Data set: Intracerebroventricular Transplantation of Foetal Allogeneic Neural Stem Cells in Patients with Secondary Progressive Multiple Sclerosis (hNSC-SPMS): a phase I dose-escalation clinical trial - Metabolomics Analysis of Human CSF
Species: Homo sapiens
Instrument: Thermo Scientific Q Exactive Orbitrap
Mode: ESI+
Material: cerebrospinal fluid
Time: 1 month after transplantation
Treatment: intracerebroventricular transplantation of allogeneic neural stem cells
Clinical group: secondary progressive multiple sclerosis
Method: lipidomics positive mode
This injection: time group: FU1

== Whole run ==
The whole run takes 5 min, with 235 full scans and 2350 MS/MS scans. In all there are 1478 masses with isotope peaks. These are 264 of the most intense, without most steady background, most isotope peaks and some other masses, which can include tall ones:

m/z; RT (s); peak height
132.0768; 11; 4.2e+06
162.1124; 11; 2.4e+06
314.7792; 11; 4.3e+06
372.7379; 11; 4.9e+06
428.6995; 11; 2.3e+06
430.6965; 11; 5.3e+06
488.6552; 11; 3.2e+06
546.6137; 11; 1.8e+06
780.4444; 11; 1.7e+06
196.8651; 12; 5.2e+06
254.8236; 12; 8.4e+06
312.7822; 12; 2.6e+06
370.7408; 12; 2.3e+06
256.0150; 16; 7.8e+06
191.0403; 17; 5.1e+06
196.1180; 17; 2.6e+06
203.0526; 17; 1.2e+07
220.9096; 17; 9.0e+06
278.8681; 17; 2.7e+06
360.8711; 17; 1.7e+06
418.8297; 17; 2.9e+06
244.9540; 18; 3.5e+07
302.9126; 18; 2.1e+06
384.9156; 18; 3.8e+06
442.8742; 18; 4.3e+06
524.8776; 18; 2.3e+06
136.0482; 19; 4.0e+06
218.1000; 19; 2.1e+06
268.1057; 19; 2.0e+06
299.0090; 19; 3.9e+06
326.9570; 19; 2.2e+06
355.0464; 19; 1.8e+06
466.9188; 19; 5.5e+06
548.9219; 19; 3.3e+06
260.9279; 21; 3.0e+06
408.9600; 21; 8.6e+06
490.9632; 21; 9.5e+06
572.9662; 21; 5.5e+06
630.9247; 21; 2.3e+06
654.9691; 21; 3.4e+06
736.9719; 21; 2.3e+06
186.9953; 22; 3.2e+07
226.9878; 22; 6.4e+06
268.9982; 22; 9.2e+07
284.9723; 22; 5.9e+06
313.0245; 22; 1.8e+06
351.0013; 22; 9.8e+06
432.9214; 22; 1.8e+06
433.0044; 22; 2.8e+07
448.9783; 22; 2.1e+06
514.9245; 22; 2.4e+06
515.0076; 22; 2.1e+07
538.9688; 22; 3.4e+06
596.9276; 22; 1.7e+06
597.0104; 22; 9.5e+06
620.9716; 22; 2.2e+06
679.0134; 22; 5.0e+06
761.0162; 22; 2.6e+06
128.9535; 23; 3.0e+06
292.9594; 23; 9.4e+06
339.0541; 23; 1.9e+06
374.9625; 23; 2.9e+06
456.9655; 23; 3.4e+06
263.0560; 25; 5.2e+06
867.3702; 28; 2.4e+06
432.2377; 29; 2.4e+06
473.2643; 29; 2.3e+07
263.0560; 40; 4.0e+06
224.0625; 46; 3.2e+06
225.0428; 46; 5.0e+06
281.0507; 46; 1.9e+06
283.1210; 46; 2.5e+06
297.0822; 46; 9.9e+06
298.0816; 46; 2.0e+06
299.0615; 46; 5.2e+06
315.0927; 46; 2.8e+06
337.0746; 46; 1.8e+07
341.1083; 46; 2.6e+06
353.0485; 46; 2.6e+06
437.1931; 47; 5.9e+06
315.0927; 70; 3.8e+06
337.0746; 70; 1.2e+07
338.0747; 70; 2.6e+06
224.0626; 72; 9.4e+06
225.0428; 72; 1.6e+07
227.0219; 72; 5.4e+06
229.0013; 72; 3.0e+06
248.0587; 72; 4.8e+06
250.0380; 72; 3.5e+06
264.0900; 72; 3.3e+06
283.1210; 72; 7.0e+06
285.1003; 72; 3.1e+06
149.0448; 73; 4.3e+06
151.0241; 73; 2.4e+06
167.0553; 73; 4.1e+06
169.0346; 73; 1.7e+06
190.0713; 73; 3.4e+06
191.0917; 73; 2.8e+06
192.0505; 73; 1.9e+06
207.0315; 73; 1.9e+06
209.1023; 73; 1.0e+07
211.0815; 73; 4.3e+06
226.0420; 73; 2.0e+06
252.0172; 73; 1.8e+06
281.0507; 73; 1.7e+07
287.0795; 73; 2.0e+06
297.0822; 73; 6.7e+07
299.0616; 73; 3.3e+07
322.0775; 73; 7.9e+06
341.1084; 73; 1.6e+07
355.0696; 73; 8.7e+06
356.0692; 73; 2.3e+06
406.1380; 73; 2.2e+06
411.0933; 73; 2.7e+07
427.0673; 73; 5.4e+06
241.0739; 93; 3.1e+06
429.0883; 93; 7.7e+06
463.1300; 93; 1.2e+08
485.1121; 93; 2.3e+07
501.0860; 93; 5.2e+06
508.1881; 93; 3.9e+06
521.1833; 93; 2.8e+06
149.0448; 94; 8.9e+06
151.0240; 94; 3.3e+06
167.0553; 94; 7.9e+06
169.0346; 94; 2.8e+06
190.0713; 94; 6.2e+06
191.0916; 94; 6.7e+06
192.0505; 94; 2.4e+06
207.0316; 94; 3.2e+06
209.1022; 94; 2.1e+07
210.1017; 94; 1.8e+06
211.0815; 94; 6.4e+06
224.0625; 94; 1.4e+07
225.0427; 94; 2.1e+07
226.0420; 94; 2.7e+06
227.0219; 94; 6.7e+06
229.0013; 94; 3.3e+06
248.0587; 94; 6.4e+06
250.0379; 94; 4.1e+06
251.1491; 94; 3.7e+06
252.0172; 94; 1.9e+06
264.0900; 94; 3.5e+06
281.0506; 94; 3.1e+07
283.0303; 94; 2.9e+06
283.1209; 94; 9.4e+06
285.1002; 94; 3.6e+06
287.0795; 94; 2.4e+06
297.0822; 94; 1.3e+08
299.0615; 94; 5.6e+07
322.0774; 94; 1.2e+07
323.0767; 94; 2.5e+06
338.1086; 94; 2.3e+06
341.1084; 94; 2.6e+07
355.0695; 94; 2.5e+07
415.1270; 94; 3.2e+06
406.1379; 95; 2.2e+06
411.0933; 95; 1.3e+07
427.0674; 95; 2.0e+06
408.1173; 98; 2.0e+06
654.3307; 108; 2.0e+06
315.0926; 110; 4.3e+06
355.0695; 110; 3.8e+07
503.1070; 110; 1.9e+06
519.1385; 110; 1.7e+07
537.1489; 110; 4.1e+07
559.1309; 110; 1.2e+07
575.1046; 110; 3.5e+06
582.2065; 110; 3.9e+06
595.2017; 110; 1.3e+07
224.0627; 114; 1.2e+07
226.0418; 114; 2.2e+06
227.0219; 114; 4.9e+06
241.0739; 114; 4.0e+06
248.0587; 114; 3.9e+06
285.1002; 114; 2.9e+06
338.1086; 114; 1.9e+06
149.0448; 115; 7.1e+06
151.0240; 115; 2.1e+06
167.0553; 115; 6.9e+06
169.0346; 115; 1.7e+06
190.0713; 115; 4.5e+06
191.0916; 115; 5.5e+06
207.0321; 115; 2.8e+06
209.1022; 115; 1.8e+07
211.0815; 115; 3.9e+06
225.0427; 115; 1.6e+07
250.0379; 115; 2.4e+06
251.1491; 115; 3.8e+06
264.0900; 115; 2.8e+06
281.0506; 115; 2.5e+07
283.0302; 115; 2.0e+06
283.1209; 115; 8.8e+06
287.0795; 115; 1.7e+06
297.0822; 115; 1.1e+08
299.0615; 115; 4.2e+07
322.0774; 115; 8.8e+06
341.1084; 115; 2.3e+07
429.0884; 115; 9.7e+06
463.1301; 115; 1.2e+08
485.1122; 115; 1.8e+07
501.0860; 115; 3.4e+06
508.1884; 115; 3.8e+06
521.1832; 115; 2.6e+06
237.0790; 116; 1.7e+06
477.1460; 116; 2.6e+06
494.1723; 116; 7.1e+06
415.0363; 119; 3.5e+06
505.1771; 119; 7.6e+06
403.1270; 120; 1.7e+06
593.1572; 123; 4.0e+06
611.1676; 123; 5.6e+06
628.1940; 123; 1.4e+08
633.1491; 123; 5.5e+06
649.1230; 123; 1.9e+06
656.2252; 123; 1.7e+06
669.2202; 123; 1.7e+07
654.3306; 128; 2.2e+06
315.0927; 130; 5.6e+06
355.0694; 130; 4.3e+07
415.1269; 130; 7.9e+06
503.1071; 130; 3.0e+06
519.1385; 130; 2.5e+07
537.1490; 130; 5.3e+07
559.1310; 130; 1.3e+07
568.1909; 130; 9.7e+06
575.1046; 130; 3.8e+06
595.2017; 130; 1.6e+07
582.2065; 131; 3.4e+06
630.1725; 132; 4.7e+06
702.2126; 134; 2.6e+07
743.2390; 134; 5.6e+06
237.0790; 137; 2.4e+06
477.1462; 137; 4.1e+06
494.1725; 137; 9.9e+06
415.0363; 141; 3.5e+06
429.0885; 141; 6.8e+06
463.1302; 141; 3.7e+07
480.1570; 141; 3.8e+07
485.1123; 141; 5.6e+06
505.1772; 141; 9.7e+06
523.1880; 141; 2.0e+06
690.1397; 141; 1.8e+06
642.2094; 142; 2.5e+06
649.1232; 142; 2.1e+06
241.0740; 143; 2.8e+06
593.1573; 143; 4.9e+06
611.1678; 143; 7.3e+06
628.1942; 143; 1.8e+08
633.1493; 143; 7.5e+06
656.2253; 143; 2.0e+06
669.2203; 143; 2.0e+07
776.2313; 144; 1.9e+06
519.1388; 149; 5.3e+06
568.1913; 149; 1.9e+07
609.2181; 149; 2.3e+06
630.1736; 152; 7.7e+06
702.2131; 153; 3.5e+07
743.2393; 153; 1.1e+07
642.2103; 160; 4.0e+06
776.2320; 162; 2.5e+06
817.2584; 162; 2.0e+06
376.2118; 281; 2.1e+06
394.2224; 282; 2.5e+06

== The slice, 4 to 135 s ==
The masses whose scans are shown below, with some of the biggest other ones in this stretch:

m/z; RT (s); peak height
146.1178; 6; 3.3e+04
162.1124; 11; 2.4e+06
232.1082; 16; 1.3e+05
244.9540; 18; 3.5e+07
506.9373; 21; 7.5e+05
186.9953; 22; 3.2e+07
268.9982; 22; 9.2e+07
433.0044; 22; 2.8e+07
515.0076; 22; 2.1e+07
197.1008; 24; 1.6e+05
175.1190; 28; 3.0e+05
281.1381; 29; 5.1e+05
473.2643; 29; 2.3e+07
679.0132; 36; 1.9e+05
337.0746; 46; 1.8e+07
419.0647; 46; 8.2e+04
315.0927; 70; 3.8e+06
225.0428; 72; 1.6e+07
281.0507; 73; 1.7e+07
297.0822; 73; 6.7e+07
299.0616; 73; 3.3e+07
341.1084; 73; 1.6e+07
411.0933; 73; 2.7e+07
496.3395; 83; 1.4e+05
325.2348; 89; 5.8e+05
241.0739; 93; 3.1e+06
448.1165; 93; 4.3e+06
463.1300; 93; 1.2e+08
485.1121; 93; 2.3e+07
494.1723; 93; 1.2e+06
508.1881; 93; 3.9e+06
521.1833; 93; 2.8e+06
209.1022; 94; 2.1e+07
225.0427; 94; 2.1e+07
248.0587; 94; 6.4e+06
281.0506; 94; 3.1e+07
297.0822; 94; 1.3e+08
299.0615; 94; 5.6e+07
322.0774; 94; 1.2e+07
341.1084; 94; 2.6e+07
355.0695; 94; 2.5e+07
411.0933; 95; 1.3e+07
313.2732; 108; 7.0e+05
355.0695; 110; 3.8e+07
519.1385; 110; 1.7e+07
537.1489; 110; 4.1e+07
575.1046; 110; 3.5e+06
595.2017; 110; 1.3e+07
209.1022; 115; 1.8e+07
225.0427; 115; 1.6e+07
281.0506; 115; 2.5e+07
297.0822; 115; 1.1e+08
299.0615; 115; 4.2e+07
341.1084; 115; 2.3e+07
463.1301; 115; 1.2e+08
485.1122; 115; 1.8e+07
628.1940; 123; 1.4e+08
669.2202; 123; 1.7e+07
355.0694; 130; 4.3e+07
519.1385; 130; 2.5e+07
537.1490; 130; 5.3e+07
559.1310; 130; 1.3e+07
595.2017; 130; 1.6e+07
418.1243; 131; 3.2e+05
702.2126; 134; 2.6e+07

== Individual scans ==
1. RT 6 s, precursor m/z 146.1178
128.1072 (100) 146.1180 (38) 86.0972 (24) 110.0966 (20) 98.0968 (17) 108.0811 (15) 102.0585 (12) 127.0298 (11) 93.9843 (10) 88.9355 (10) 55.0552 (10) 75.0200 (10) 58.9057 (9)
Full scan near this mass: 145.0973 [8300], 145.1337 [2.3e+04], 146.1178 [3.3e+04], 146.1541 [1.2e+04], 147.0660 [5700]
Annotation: The ion is C7H16NO2+.
Peak formulas, by exact mass:
- 55.0552 C4H7+ loss of C3H9NO2
- 86.0972 C5H12N+ loss of C2H4O2
- 98.0968 C6H12N+ loss of CH4O2
- 110.0966 C7H12N+ loss of 2 H2O
- 128.1072 C7H14NO+ loss of H2O
- 146.1180 precursor

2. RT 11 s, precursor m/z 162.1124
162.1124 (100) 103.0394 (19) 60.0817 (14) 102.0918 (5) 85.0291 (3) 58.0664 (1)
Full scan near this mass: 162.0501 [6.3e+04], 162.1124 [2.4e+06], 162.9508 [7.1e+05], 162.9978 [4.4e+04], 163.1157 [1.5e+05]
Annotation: The ion is C7H16NO3+.
Peak formulas, by exact mass:
- 60.0817 C3H10N+
- 85.0291 C4H5O2+
- 102.0918 C5H12NO+ loss of C2H4O2
- 103.0394 C4H7O3+ loss of C3H9N
- 162.1124 precursor

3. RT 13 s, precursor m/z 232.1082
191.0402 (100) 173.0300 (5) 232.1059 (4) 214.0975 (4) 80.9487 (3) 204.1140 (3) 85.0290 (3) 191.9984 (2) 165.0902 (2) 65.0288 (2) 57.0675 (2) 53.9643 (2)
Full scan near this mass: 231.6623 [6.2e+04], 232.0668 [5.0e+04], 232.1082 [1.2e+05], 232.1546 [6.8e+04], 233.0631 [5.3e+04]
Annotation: Tentative composition C12H14N3O2+. Much of the strong signal is not assigned to this ion. The spectrum may be mixed.

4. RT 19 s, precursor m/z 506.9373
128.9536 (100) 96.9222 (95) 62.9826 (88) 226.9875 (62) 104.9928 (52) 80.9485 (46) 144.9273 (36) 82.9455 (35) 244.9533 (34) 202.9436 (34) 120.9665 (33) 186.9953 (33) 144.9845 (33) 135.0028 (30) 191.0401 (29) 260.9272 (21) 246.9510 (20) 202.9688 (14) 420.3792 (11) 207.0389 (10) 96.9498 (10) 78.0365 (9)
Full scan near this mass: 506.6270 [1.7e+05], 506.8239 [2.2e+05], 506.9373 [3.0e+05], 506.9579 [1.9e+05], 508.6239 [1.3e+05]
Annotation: Likely inorganic or metal-containing ion. The spectrum may be mixed.

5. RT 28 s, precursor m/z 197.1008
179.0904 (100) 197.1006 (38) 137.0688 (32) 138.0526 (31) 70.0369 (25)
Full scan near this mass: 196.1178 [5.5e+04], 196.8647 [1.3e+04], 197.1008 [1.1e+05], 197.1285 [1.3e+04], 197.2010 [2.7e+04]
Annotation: C6H14N4NaO2+; most likely C6H14N4O2 as [M+Na]+. No structure assigned. Likely class: Carboxylic acids and derivatives.
Structure candidates for C6H14N4O2 [M+Na]+, most likely first:
- Arginine, NC(N)=NCCCC(N)C(=O)O, p=36%
- something else, p=64%
Peak formulas, by exact mass:
- 137.0688 C5H10N2NaO+ loss of CH4N2O
- 138.0526 C5H9NNaO2+ loss of CH5N3
- 179.0904 C6H12N4NaO+ loss of H2O
- 197.1006 precursor

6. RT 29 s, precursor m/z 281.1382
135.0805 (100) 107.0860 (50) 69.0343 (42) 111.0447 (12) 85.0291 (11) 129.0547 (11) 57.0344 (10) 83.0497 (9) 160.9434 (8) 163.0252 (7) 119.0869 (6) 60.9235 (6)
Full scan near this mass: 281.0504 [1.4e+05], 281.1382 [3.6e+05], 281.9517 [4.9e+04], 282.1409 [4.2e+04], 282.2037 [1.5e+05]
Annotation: The ion is C15H21O5+.
Structure candidates for C15H22O6 [M+H-H2O]+, most likely first:
- Cc1ccc(C2OC(CO)C(O)C(C(O)CO)O2)cc1C, p=27%
- Cc1ccc(C2OCC(O)C(C(O)C(O)CO)O2)cc1C, p=9%
- Cc1ccc(C2OCC(O)C(C(O)C(O)CO)O2)c(C)c1, p=7%
- something else, p=57%
Peak formulas, by exact mass:
- 57.0344 C3H5O+
- 69.0343 C4H5O+
- 83.0497 C5H7O+
- 85.0291 C4H5O2+
- 107.0860 C8H11+
- 111.0447 C6H7O2+
- 129.0547 C6H9O3+
- 135.0805 C9H11O+

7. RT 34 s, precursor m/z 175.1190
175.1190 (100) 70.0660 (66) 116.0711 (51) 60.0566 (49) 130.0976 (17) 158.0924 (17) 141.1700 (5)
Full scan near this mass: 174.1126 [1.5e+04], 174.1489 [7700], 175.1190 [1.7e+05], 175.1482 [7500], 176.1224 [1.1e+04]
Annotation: Elutes with scan 5, and the two masses fit one molecule, C6H14N4O2, as [M+Na]+ there and [M+H]+ here. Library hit: Arginine; C6H14N4O2; [M+H]+; N=C(N)NCCCC(N)C(=O)O. Compound class: Organic acids and derivatives / Carboxylic acids and derivatives.
Peak formulas, by exact mass:
- 70.0660 C4H8N+
- 116.0711 C5H10NO2+ loss of CH5N3
- 130.0976 C5H12N3O+ loss of CH3NO
- 158.0924 C6H12N3O2+ loss of NH3
- 175.1190 precursor

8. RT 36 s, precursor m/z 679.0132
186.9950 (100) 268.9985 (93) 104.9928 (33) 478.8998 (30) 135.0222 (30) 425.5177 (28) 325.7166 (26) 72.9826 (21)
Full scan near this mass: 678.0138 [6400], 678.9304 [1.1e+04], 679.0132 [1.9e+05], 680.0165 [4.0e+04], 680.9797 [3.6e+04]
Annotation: Reads as salt cluster ion (C16H24O16Na9+).

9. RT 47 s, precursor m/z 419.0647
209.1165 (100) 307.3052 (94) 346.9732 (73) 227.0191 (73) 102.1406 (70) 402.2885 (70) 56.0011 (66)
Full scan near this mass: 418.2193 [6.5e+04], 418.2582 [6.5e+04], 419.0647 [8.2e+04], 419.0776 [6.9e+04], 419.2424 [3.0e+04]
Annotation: Tentative composition C15H18N4NaO5P2+. The spectrum may be mixed.

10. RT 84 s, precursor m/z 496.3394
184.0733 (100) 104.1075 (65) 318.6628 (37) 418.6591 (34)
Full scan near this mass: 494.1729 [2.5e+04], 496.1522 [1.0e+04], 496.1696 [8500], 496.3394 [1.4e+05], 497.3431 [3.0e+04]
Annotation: The ion is C24H51NO7P+. Likely class: Glycerophospholipids.
Peak formulas, by exact mass:
- 104.1075 C5H14NO+
- 184.0733 C5H15NO4P+

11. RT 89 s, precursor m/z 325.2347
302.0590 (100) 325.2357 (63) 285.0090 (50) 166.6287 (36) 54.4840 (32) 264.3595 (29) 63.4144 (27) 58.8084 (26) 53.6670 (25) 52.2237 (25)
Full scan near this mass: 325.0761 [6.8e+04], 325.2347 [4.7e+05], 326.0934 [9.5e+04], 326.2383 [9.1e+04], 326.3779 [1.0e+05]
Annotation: Tentative composition C17H34NaO4+. This ion alone may not settle the call. Much of the strong signal is not assigned to this ion.

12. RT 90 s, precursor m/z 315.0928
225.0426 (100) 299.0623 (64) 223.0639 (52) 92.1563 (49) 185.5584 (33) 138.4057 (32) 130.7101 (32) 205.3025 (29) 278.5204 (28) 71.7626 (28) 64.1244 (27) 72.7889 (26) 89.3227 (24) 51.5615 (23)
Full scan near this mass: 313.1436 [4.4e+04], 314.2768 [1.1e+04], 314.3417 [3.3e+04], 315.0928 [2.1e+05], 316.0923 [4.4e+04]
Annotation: Likely siloxane background ion.

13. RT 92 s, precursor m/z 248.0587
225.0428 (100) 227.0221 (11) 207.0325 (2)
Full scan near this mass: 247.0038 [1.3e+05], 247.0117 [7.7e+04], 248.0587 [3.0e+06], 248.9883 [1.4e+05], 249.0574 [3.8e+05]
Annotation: Likely siloxane background ion.

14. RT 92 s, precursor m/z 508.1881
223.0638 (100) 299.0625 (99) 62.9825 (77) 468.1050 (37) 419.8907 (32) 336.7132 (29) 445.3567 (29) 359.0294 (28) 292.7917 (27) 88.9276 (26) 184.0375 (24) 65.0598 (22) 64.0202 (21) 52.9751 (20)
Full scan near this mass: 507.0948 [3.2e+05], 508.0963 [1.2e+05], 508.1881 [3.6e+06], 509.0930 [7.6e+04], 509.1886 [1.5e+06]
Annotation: Likely siloxane background ion. This scan alone may not settle the call.

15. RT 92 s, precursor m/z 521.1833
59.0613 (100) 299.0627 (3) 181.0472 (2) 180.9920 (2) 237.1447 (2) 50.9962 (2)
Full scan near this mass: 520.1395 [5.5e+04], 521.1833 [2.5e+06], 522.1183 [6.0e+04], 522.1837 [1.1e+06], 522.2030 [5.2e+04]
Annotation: Ranked ion formulas (unconfirmed): C25H30N4NaO5S+, score 0.09.

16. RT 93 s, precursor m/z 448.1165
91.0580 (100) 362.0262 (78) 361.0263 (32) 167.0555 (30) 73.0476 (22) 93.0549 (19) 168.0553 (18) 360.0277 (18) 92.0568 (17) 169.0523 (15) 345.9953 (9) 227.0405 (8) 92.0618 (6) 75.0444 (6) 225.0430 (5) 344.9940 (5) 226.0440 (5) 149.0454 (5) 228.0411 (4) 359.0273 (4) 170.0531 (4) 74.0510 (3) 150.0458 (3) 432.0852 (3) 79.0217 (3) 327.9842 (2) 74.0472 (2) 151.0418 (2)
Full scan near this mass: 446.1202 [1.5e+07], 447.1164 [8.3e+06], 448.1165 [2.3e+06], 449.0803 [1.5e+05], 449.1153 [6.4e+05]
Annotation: Likely metal adduct ion.

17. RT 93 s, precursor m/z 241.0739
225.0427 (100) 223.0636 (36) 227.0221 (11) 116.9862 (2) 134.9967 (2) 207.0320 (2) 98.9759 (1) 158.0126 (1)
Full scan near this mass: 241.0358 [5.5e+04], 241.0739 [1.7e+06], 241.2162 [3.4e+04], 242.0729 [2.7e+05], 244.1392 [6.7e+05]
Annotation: Likely siloxane background ion.

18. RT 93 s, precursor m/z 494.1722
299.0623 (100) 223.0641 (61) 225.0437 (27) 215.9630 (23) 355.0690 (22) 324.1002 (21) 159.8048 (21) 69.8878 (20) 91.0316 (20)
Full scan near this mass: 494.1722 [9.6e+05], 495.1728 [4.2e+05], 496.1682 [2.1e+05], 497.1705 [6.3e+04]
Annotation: Likely siloxane background ion. This scan alone may not settle the call.

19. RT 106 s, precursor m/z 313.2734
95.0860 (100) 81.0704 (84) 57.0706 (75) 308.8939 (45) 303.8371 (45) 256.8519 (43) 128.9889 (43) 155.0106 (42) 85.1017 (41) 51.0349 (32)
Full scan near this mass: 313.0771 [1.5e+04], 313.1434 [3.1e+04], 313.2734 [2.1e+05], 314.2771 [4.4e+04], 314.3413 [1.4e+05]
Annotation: The ion is C19H37O3+.
Peak formulas, by exact mass:
- 57.0706 C4H9+
- 81.0704 C6H9+
- 85.1017 C6H13+
- 95.0860 C7H11+

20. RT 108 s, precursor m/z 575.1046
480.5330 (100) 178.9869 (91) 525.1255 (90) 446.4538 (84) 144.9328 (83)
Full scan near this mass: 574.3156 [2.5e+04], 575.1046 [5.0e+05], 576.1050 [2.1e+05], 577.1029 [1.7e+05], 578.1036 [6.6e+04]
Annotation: Likely inorganic or metal-containing ion.

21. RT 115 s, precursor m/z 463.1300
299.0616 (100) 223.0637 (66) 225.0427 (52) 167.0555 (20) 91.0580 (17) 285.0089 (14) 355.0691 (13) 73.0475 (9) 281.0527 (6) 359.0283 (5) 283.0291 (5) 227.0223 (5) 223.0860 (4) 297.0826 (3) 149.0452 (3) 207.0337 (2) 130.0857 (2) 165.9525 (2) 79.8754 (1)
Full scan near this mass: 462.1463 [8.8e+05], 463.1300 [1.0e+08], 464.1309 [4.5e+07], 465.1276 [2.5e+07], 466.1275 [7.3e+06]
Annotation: Likely siloxane background ion.

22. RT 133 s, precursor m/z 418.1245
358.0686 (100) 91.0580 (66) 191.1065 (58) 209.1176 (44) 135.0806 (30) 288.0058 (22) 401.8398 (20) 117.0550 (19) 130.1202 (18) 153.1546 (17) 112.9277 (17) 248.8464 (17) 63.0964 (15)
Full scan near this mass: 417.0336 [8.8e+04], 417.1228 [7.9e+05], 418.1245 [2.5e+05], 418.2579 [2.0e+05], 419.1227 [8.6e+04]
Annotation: Ranked ion formulas (unconfirmed): C21H25NO4PS+, score 0.33; C22H25ClNO3S+, score 0.08. The spectrum may be mixed.

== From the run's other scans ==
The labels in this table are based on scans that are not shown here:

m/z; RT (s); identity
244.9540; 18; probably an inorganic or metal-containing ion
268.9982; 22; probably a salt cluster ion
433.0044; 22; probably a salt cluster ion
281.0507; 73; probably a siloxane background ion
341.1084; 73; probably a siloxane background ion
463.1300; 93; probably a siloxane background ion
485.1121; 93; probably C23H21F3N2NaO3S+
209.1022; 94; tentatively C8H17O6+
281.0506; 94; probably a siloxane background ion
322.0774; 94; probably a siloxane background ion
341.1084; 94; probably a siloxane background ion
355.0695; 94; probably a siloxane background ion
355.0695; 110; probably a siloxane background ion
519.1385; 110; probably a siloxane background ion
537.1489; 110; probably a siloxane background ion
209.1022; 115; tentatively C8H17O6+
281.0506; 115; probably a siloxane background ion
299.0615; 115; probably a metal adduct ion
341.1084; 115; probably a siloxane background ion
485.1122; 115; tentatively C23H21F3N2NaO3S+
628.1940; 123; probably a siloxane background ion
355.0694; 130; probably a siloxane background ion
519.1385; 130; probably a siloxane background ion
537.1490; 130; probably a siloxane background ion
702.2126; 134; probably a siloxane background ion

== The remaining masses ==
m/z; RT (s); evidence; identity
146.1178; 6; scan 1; C7H16NO2+
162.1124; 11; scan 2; C7H16NO3+
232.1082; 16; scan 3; tentatively C12H14N3O2+ (the spectrum may be mixed)
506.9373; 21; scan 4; probably an inorganic or metal-containing ion
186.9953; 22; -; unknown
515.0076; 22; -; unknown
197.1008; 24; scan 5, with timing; probably [M+Na]+ of the molecule that gives 175.1190 (putatively Arginine)
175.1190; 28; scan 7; putatively Arginine, C6H14N4O2 [M+H]+
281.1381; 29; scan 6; C15H21O5+
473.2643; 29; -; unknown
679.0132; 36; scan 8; probably a salt cluster ion
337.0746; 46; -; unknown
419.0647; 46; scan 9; tentatively C15H18N4NaO5P2+ (the spectrum may be mixed)
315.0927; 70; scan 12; probably a siloxane background ion
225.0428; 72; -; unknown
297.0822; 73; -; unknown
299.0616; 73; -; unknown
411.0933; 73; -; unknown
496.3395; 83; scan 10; C24H51NO7P+
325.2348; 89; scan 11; tentatively C17H34NaO4+ (the spectrum may be mixed)
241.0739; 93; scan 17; probably a siloxane background ion
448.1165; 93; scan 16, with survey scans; probably an isotope peak of 445.1195
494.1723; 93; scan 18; probably a siloxane background ion
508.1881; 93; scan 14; probably a siloxane background ion
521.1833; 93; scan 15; unknown
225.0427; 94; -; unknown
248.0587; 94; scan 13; probably a siloxane background ion
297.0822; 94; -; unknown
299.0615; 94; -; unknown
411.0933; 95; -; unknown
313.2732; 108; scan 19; C19H37O3+
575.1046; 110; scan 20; probably an inorganic or metal-containing ion
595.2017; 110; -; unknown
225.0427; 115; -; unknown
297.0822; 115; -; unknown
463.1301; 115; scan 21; probably a siloxane background ion
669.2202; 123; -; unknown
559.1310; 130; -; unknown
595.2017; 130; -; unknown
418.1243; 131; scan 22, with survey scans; probably an isotope peak of 415.1269

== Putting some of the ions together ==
- At 28 s, 2 masses probably come from one molecule, putatively Arginine (C6H14N4O2): 175.1190 [M+H]+ and 197.1008 [M+Na]+.